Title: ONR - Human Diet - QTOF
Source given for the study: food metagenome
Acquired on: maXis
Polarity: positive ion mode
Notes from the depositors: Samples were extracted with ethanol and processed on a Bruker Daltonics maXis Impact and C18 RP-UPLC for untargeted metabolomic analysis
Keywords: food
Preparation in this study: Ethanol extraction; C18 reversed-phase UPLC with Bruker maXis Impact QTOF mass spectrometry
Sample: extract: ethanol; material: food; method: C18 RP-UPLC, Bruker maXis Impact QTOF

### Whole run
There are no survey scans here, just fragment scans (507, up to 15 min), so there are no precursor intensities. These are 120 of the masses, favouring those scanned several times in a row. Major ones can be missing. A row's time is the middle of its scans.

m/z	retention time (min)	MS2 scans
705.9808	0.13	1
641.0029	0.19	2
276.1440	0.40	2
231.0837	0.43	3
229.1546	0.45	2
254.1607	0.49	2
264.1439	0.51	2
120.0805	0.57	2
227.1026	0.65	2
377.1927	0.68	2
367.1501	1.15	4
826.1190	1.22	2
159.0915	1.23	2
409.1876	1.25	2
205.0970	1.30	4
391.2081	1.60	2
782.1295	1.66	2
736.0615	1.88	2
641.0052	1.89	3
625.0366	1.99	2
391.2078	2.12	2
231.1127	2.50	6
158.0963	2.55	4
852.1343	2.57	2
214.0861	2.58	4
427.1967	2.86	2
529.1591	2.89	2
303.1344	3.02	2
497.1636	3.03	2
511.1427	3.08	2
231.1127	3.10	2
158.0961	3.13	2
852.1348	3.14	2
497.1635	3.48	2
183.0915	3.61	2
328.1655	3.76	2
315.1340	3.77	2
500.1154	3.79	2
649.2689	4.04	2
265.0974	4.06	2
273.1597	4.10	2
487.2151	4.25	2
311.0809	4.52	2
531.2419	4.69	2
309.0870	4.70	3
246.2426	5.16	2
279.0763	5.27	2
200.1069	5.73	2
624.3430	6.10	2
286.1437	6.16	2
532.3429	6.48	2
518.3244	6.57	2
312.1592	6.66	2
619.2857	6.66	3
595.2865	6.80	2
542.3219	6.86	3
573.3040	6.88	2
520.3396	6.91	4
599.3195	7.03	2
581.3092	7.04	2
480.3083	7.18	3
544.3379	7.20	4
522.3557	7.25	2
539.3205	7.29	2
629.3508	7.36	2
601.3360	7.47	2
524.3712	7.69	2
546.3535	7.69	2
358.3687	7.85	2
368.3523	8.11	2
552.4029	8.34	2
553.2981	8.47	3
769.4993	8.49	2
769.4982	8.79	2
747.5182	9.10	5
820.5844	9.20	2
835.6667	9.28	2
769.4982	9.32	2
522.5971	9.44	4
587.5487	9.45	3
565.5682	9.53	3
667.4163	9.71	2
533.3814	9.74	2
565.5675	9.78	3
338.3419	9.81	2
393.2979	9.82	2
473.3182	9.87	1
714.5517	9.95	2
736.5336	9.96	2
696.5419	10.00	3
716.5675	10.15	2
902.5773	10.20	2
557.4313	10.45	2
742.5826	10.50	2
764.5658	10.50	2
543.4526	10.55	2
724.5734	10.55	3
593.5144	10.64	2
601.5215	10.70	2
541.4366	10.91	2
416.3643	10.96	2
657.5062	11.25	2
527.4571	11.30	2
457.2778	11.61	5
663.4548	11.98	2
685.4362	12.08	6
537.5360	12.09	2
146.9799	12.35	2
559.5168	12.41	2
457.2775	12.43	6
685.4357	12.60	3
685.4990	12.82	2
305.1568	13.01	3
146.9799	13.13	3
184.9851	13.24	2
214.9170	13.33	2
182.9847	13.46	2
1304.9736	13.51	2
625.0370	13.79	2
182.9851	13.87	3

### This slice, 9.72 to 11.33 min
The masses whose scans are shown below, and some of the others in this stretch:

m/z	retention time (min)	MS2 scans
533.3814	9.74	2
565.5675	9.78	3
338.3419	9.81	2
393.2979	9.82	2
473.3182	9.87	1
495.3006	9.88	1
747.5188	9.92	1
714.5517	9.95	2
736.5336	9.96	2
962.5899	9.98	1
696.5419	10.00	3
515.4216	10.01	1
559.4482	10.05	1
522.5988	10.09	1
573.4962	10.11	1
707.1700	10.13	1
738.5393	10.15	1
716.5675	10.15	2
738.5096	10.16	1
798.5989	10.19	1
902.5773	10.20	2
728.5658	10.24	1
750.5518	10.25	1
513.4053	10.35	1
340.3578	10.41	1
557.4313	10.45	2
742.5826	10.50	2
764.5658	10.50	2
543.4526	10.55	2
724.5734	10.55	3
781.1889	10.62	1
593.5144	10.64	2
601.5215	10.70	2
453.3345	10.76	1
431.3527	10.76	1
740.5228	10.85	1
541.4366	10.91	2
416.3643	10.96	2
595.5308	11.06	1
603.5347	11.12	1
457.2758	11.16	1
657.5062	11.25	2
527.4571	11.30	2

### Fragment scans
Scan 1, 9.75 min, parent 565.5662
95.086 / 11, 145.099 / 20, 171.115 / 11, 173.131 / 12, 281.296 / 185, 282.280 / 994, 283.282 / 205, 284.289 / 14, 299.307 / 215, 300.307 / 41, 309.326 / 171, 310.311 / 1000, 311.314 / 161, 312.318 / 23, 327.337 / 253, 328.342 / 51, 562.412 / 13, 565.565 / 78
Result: [M+H]+ of C36H72N2O2; a weak lead is N-[2-(hexadecanoylamino)ethyl]octadecanamide, CCCCCCCCCCCCCCCCCC(=O)NCCNC(=O)CCCCCCCCCCCCCCC or something close to it. Confidence 0.52.
Chance of each structure for C36H72N2O2 [M+H]+: N-[2-(hexadecanoylamino)ethyl]octadecanamide, CCCCCCCCCCCCCCCCCC(=O)NCCNC(=O)CCCCCCCCCCCCCCC (0.49) | not listed (0.51)
Fragment ions: 565.565 C36H73N2O2+ precursor | 327.337 C20H43N2O+ | 310.311 C20H40NO+ | 309.326 C20H41N2+ | 282.280 C18H36NO+ | 281.296 C18H37N2+

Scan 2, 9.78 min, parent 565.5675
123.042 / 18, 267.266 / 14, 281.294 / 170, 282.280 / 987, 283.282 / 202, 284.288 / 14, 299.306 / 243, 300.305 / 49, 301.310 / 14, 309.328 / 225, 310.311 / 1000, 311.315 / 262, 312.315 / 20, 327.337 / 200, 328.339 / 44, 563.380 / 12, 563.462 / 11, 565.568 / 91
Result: [M+H]+ of C36H72N2O2; a weak lead is N-[2-(hexadecanoylamino)ethyl]octadecanamide, CCCCCCCCCCCCCCCCCC(=O)NCCNC(=O)CCCCCCCCCCCCCCC or something close to it. Confidence 0.52. Class: Fatty Acyls.
Chance of each structure for C36H72N2O2 [M+H]+: N-[2-(hexadecanoylamino)ethyl]octadecanamide, CCCCCCCCCCCCCCCCCC(=O)NCCNC(=O)CCCCCCCCCCCCCCC (0.49) | not listed (0.51)
Fragment ions: 565.568 C36H73N2O2+ precursor | 327.337 C20H43N2O+ | 310.311 C20H40NO+ | 299.306 C18H39N2O+ | 282.280 C18H36NO+ | 281.294 C18H37N2+

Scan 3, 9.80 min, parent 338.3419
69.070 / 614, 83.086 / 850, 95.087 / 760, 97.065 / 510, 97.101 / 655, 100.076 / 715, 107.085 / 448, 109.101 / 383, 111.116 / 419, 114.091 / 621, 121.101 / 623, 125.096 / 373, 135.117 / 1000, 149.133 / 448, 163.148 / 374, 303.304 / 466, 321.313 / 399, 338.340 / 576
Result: C22H44NO+; most likely C22H43NO as [M+H]+. No structure assigned. Confidence 0.96.
Fragment ions: 338.340 C22H44NO+ precursor | 303.304 C22H39+ loss of H2O + NH3 | 163.148 C12H19+ | 149.133 C11H17+ | 135.117 C10H15+ | 125.096 C8H13O+ | 121.101 C9H13+ | 114.091 C6H12NO+ | 111.116 C8H15+ | 109.101 C8H13+ | 107.085 C8H11+ | 100.076 C5H10NO+ | 97.101 C7H13+ | 97.065 C6H9O+ | 69.070 C5H9+

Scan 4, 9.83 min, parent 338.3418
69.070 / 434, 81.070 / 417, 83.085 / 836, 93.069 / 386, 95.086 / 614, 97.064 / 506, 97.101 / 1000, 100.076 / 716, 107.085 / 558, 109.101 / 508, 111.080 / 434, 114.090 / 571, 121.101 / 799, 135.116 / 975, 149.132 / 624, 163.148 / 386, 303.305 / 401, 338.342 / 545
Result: C22H44NO+; most likely C22H43NO as [M+H]+. No structure assigned. Confidence 0.97.
Fragment ions: 338.342 C22H44NO+ precursor | 303.305 C22H39+ loss of H2O + NH3 | 163.148 C12H19+ | 149.132 C11H17+ | 135.116 C10H15+ | 121.101 C9H13+ | 114.090 C6H12NO+ | 111.080 C7H11O+ | 109.101 C8H13+ | 107.085 C8H11+ | 100.076 C5H10NO+ | 97.101 C7H13+ | 97.064 C6H9O+ | 95.086 C7H11+ | 93.069 C7H9+ | 83.085 C6H11+ | 81.070 C6H9+ | 69.070 C5H9+

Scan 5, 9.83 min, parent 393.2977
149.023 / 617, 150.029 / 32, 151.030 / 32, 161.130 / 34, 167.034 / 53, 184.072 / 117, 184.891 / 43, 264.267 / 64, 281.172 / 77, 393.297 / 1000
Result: C22H42NaO4+; most likely C22H42O4 as [M+Na]+. No structure assigned.

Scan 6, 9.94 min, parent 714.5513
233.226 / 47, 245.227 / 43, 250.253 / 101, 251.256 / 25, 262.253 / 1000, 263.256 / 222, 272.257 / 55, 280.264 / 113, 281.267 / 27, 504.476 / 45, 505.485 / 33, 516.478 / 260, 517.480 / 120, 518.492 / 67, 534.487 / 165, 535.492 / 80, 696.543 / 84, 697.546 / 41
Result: A weak lead: HexCer 34:2;O3, C40H75NO9, [M+H]+. Confidence 0.53.
Fragment ions: 696.543 C40H74NO8+ loss of H2O | 534.487 C34H64NO3+ | 518.492 C34H64NO2+ | 516.478 C34H62NO2+ | 504.476 C33H62NO2+ | 280.264 C18H34NO+ | 272.257 C16H34NO2+ | 262.253 C18H32N+ | 250.253 C17H32N+ | 245.227 C18H29+ | 233.226 C17H29+

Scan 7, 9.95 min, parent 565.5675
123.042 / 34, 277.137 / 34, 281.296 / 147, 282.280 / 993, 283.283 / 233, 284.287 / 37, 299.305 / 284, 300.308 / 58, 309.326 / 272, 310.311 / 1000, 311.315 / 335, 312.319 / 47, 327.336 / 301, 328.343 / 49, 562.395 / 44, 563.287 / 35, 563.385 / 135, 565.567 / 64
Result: [M+H]+ of C36H72N2O2; a weak lead is N-[2-(hexadecanoylamino)ethyl]octadecanamide, CCCCCCCCCCCCCCCCCC(=O)NCCNC(=O)CCCCCCCCCCCCCCC or something close to it. Confidence 0.52. Class: Fatty Acyls.
Chance of each structure for C36H72N2O2 [M+H]+: N-[2-(hexadecanoylamino)ethyl]octadecanamide, CCCCCCCCCCCCCCCCCC(=O)NCCNC(=O)CCCCCCCCCCCCCCC (0.49) | not listed (0.51)
Fragment ions: 565.567 C36H73N2O2+ precursor | 327.336 C20H43N2O+ | 310.311 C20H40NO+ | 309.326 C20H41N2+ | 299.305 C18H39N2O+ | 282.280 C18H36NO+ | 281.296 C18H37N2+

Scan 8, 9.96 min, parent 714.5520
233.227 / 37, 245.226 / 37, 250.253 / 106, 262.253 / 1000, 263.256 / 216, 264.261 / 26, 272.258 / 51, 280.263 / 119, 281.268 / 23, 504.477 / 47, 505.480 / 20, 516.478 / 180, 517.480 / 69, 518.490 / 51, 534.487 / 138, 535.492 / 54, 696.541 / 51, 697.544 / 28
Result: A weak lead: HexCer 34:2;O3, C40H75NO9, [M+H]+. Confidence 0.53.
Fragment ions: 696.541 C40H74NO8+ loss of H2O | 534.487 C34H64NO3+ | 516.478 C34H62NO2+ | 504.477 C33H62NO2+ | 280.263 C18H34NO+ | 272.258 C16H34NO2+ | 262.253 C18H32N+ | 250.253 C17H32N+

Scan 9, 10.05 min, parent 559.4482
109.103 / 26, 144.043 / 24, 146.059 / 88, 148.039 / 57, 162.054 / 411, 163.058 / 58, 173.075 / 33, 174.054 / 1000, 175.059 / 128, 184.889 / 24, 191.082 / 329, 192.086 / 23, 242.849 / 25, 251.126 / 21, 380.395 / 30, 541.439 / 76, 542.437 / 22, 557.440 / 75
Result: C34H59N2O4+; most likely C34H58N2O4 as [M+H]+. No structure assigned. Confidence 0.77.
Chance of each structure for C34H58N2O4 [M+H]+: CCCCCCCCCCCCCCCCCCCCCCCC(=O)NCCC1(O)C(=O)Nc2ccc(O)cc21 (in silico) (0.17) | not listed (0.83)
Fragment ions: 191.082 C10H11N2O2+ | 174.054 C10H8NO2+ | 162.054 C9H8NO2+ | 148.039 C8H6NO2+ | 146.059 C9H8NO+

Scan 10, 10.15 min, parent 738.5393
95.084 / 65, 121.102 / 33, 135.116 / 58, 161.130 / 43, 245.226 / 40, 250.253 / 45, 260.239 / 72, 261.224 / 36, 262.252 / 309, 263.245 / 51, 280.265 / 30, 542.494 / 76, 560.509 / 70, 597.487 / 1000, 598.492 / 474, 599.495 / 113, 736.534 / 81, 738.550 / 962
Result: Ion formula probably C40H78NNaO7P+.
Fragment ions: 262.252 C18H32N+ | 250.253 C17H32N+

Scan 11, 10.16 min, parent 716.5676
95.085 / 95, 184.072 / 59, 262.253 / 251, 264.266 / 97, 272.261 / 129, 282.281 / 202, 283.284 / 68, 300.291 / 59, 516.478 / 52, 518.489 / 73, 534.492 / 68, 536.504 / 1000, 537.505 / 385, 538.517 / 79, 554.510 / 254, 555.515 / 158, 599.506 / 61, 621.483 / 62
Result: Probably HexCer 34:1;O3, C40H77NO9, as [M+H]+. This scan alone may not settle the call. Confidence 0.74.
Fragment ions: 538.517 C34H68NO3+ | 536.504 C34H66NO3+ | 262.253 C18H32N+ | 95.085 C7H11+

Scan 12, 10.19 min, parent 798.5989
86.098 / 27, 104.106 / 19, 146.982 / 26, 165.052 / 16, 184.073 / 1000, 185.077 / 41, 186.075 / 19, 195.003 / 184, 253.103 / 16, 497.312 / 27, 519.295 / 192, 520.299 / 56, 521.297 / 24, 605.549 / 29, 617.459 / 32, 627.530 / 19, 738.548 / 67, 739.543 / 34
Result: The ion is C45H85NO8P+. Confidence 0.93. Class: Glycerophospholipids. This scan alone may not settle the call.
Fragment ions: 519.295 C25H46NO8P+• | 184.073 C5H15NO4P+

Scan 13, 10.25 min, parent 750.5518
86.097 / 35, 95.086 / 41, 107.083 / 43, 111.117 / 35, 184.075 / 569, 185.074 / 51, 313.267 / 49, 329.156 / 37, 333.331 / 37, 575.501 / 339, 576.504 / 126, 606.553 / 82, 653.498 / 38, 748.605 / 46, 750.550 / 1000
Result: Small ions: 111.117 C8H15+, 86.097 C5H12N+.

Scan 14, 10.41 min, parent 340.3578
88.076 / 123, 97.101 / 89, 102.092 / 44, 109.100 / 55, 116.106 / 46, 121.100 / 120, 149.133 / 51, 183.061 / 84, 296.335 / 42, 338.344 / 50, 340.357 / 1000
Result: [M+H]+ of C22H45NO; a weak lead is Docosanamide, CCCCCCCCCCCCCCCCCCCCCC(N)=O or something close to it. Confidence 0.60.
Fragment ions: 340.357 C22H46NO+ precursor | 149.133 C11H17+ | 121.100 C9H13+ | 116.106 C6H14NO+ | 109.100 C8H13+ | 102.092 C5H12NO+ | 97.101 C7H13+ | 88.076 C4H10NO+

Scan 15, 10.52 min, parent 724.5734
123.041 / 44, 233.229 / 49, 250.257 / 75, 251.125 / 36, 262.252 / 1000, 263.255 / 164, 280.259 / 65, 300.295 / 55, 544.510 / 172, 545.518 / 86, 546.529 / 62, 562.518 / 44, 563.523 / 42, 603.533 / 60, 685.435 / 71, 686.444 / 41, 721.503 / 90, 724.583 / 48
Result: A weak lead: HexCer 36:2;O3, C42H79NO9, [M+H-H2O]+. This ion alone may not settle the call. Confidence 0.54.
Fragment ions: 603.533 C39H71O4+ | 562.518 C36H68NO3+ | 544.510 C36H66NO2+ | 262.252 C18H32N+

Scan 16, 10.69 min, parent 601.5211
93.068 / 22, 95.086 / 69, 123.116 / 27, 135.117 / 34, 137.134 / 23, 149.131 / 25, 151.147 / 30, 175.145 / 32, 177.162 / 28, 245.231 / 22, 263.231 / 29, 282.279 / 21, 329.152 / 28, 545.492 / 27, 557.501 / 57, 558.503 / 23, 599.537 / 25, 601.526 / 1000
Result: Small ions: 135.117 C10H15+, 123.116 C9H15+, 95.086 C7H11+.

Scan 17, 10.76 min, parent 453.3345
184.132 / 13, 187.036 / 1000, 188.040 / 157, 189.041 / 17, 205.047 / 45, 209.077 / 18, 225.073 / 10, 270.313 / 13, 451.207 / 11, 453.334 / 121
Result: Ion formula probably C28H46NaO3+. Confidence 0.58.
Chance of each structure for C28H46O3 [M+Na]+: Cc1c(O)cc2c(c1C=O)OC(C)(CCCC(C)CCCC(C)CCCC(C)C)CC2 (0.11) | Cc1cc(O)c(C=O)c2c1OC(C)(CCCC(C)CCCC(C)CCCC(C)C)CC2 (0.10) | CC(=O)c1c(O)ccc2c1OC(C)(CCCC(C)CCCC(C)CCCC(C)C)CC2 (0.06) | CC(=O)c1cc2c(cc1O)OC(C)(CCCC(C)CCCC(C)CCCC(C)C)CC2 (0.04) | not listed (0.69)
Fragment ions: 453.334 C28H46NaO3+ precursor | 187.036 C9H8NaO3+

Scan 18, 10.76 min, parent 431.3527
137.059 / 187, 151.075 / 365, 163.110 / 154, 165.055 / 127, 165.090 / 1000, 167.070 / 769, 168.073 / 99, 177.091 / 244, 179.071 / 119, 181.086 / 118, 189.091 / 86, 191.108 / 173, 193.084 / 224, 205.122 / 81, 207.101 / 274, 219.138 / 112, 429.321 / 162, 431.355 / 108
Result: Ion formula probably C28H47O3+. Confidence 0.72.
Chance of each structure for C28H46O3 [M+H]+: CC1=C(C)C2=C(CCC(C)(CCCC(C)CCCC(C)CCCC(C)C)O2)C(=O)C1=O (0.11) | CC(=CCC1=C(O)C(C)=C(C)C(=O)C1=O)CCCC(C)CCCC(C)CCCC(C)C (0.06) | Cc1c(O)cc2c(c1C)OC(C)(CCCC(C)CCCC(C)CCCC(C)C)CC2=O (0.05) | Cc1c(O)cc2c(c1C=O)OC(C)(CCCC(C)CCCC(C)CCCC(C)C)CC2 (0.03) | not listed (0.75)
Fragment ions: 431.355 C28H47O3+ precursor | 219.138 C14H19O2+ | 207.101 C12H15O3+ | 205.122 C13H17O2+ | 189.091 C12H13O2+ | 181.086 C10H13O3+ | 177.091 C11H13O2+ | 167.070 C9H11O3+ | 165.090 C10H13O2+ | 165.055 C9H9O3+ | 151.075 C9H11O2+ | 137.059 C8H9O2+

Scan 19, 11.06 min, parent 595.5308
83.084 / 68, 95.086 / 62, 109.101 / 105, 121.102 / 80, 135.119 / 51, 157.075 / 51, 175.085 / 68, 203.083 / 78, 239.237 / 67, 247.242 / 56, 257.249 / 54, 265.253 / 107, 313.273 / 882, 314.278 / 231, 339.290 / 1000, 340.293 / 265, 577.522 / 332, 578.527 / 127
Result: Small ions: 109.101 C8H13+, 95.086 C7H11+.

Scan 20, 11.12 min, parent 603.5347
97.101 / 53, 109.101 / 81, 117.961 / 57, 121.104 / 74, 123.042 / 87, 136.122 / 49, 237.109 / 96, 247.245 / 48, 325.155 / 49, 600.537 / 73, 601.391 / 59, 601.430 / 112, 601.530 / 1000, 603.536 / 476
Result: Ion formula probably C39H71O4+. Much of the strong signal is not assigned to this ion.

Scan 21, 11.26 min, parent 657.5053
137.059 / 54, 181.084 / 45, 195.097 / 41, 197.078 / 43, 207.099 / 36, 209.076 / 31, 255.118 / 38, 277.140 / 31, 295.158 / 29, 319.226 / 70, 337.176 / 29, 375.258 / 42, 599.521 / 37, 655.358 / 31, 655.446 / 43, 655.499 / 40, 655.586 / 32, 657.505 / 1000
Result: The ion is C39H70NaO6+. This scan alone may not settle the call.

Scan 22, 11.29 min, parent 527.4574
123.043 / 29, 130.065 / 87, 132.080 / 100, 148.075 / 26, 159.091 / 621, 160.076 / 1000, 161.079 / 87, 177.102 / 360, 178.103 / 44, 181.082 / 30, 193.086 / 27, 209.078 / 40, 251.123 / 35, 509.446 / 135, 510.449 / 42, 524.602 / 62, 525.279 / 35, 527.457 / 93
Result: Likely N-lignoceroyl-5-hydroxytryptamide, CCCCCCCCCCCCCCCCCCCCCCCC(=O)NCCc1c[nH]c2ccc(O)cc12 or a close isomer (C34H58N2O2, [M+H]+). Confidence 0.78. Class: Indoles and derivatives.
Fragment ions: 527.457 C34H59N2O2+ precursor | 509.446 C34H57N2O+ loss of H2O | 177.102 C10H13N2O+ | 160.076 C10H10NO+ | 159.091 C10H11N2+ | 132.080 C9H10N+ | 130.065 C9H8N+

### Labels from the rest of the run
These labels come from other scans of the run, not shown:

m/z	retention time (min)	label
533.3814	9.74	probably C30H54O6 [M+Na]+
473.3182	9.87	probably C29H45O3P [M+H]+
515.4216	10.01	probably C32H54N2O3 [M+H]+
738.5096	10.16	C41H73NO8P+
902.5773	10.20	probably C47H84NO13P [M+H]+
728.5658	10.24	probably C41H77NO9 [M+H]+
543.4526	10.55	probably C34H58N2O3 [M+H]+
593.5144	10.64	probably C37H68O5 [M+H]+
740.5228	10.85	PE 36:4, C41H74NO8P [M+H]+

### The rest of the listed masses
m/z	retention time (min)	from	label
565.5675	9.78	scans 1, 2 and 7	tentatively N-[2-(hexadecanoylamino)ethyl]octadecanamide or an isomer, C36H72N2O2 [M+H]+, usually a lab contaminant
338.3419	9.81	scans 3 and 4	probably C22H43NO [M+H]+
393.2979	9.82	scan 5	probably C22H42O4 [M+Na]+
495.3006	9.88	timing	probably [M+Na]+ of the molecule that gives 473.3182 (C29H45O3P)
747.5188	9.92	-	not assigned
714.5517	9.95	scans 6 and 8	tentatively HexCer 34:2;O3, C40H75NO9 [M+H]+
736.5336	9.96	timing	probably [M+Na]+ of the molecule that gives 714.5517 (tentatively HexCer 34:2;O3)
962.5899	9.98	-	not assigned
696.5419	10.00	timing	probably [M+H-H2O]+ of the molecule that gives 714.5517 (tentatively HexCer 34:2;O3)
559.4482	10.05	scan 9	probably C34H58N2O4 [M+H]+
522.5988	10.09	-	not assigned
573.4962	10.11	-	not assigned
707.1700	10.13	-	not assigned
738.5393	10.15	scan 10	tentatively C40H78NNaO7P+
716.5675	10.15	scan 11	likely HexCer 34:1;O3, C40H77NO9 [M+H]+
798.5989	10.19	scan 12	probably C45H85NO8P+
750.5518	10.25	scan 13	not assigned
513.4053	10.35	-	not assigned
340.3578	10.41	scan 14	tentatively Docosanamide or an isomer, C22H45NO [M+H]+, usually a lab contaminant
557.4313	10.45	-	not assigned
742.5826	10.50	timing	probably [M+H]+ of the molecule that gives 724.5734 (tentatively HexCer 36:2;O3)
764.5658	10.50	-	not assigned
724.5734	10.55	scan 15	tentatively HexCer 36:2;O3, C42H79NO9 [M+H-H2O]+
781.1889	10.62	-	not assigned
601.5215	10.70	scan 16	not assigned
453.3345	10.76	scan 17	tentatively C28H46NaO3+
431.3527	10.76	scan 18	tentatively C28H47O3+
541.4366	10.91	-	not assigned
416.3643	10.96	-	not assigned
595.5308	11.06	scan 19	not assigned
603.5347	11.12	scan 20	tentatively C39H71O4+ (the spectrum may be mixed)
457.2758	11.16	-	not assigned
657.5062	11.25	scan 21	probably C39H70NaO6+
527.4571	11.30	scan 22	likely N-lignoceroyl-5-hydroxytryptamide or an isomer, C34H58N2O2 [M+H]+

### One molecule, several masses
- At 9.87 min, 2 masses probably come from one molecule, C29H45O3P: 473.3182 [M+H]+ and 495.3006 [M+Na]+.
- At 9.95 min, 3 masses probably come from one molecule, tentatively HexCer 34:2;O3 (C40H75NO9): 714.5517 [M+H]+, 736.5336 [M+Na]+ and 696.5419 [M+H-H2O]+.
- At 10.55 min, 2 masses probably come from one molecule, tentatively HexCer 36:2;O3 (C42H79NO9): 724.5734 [M+H-H2O]+ and 742.5826 [M+H]+.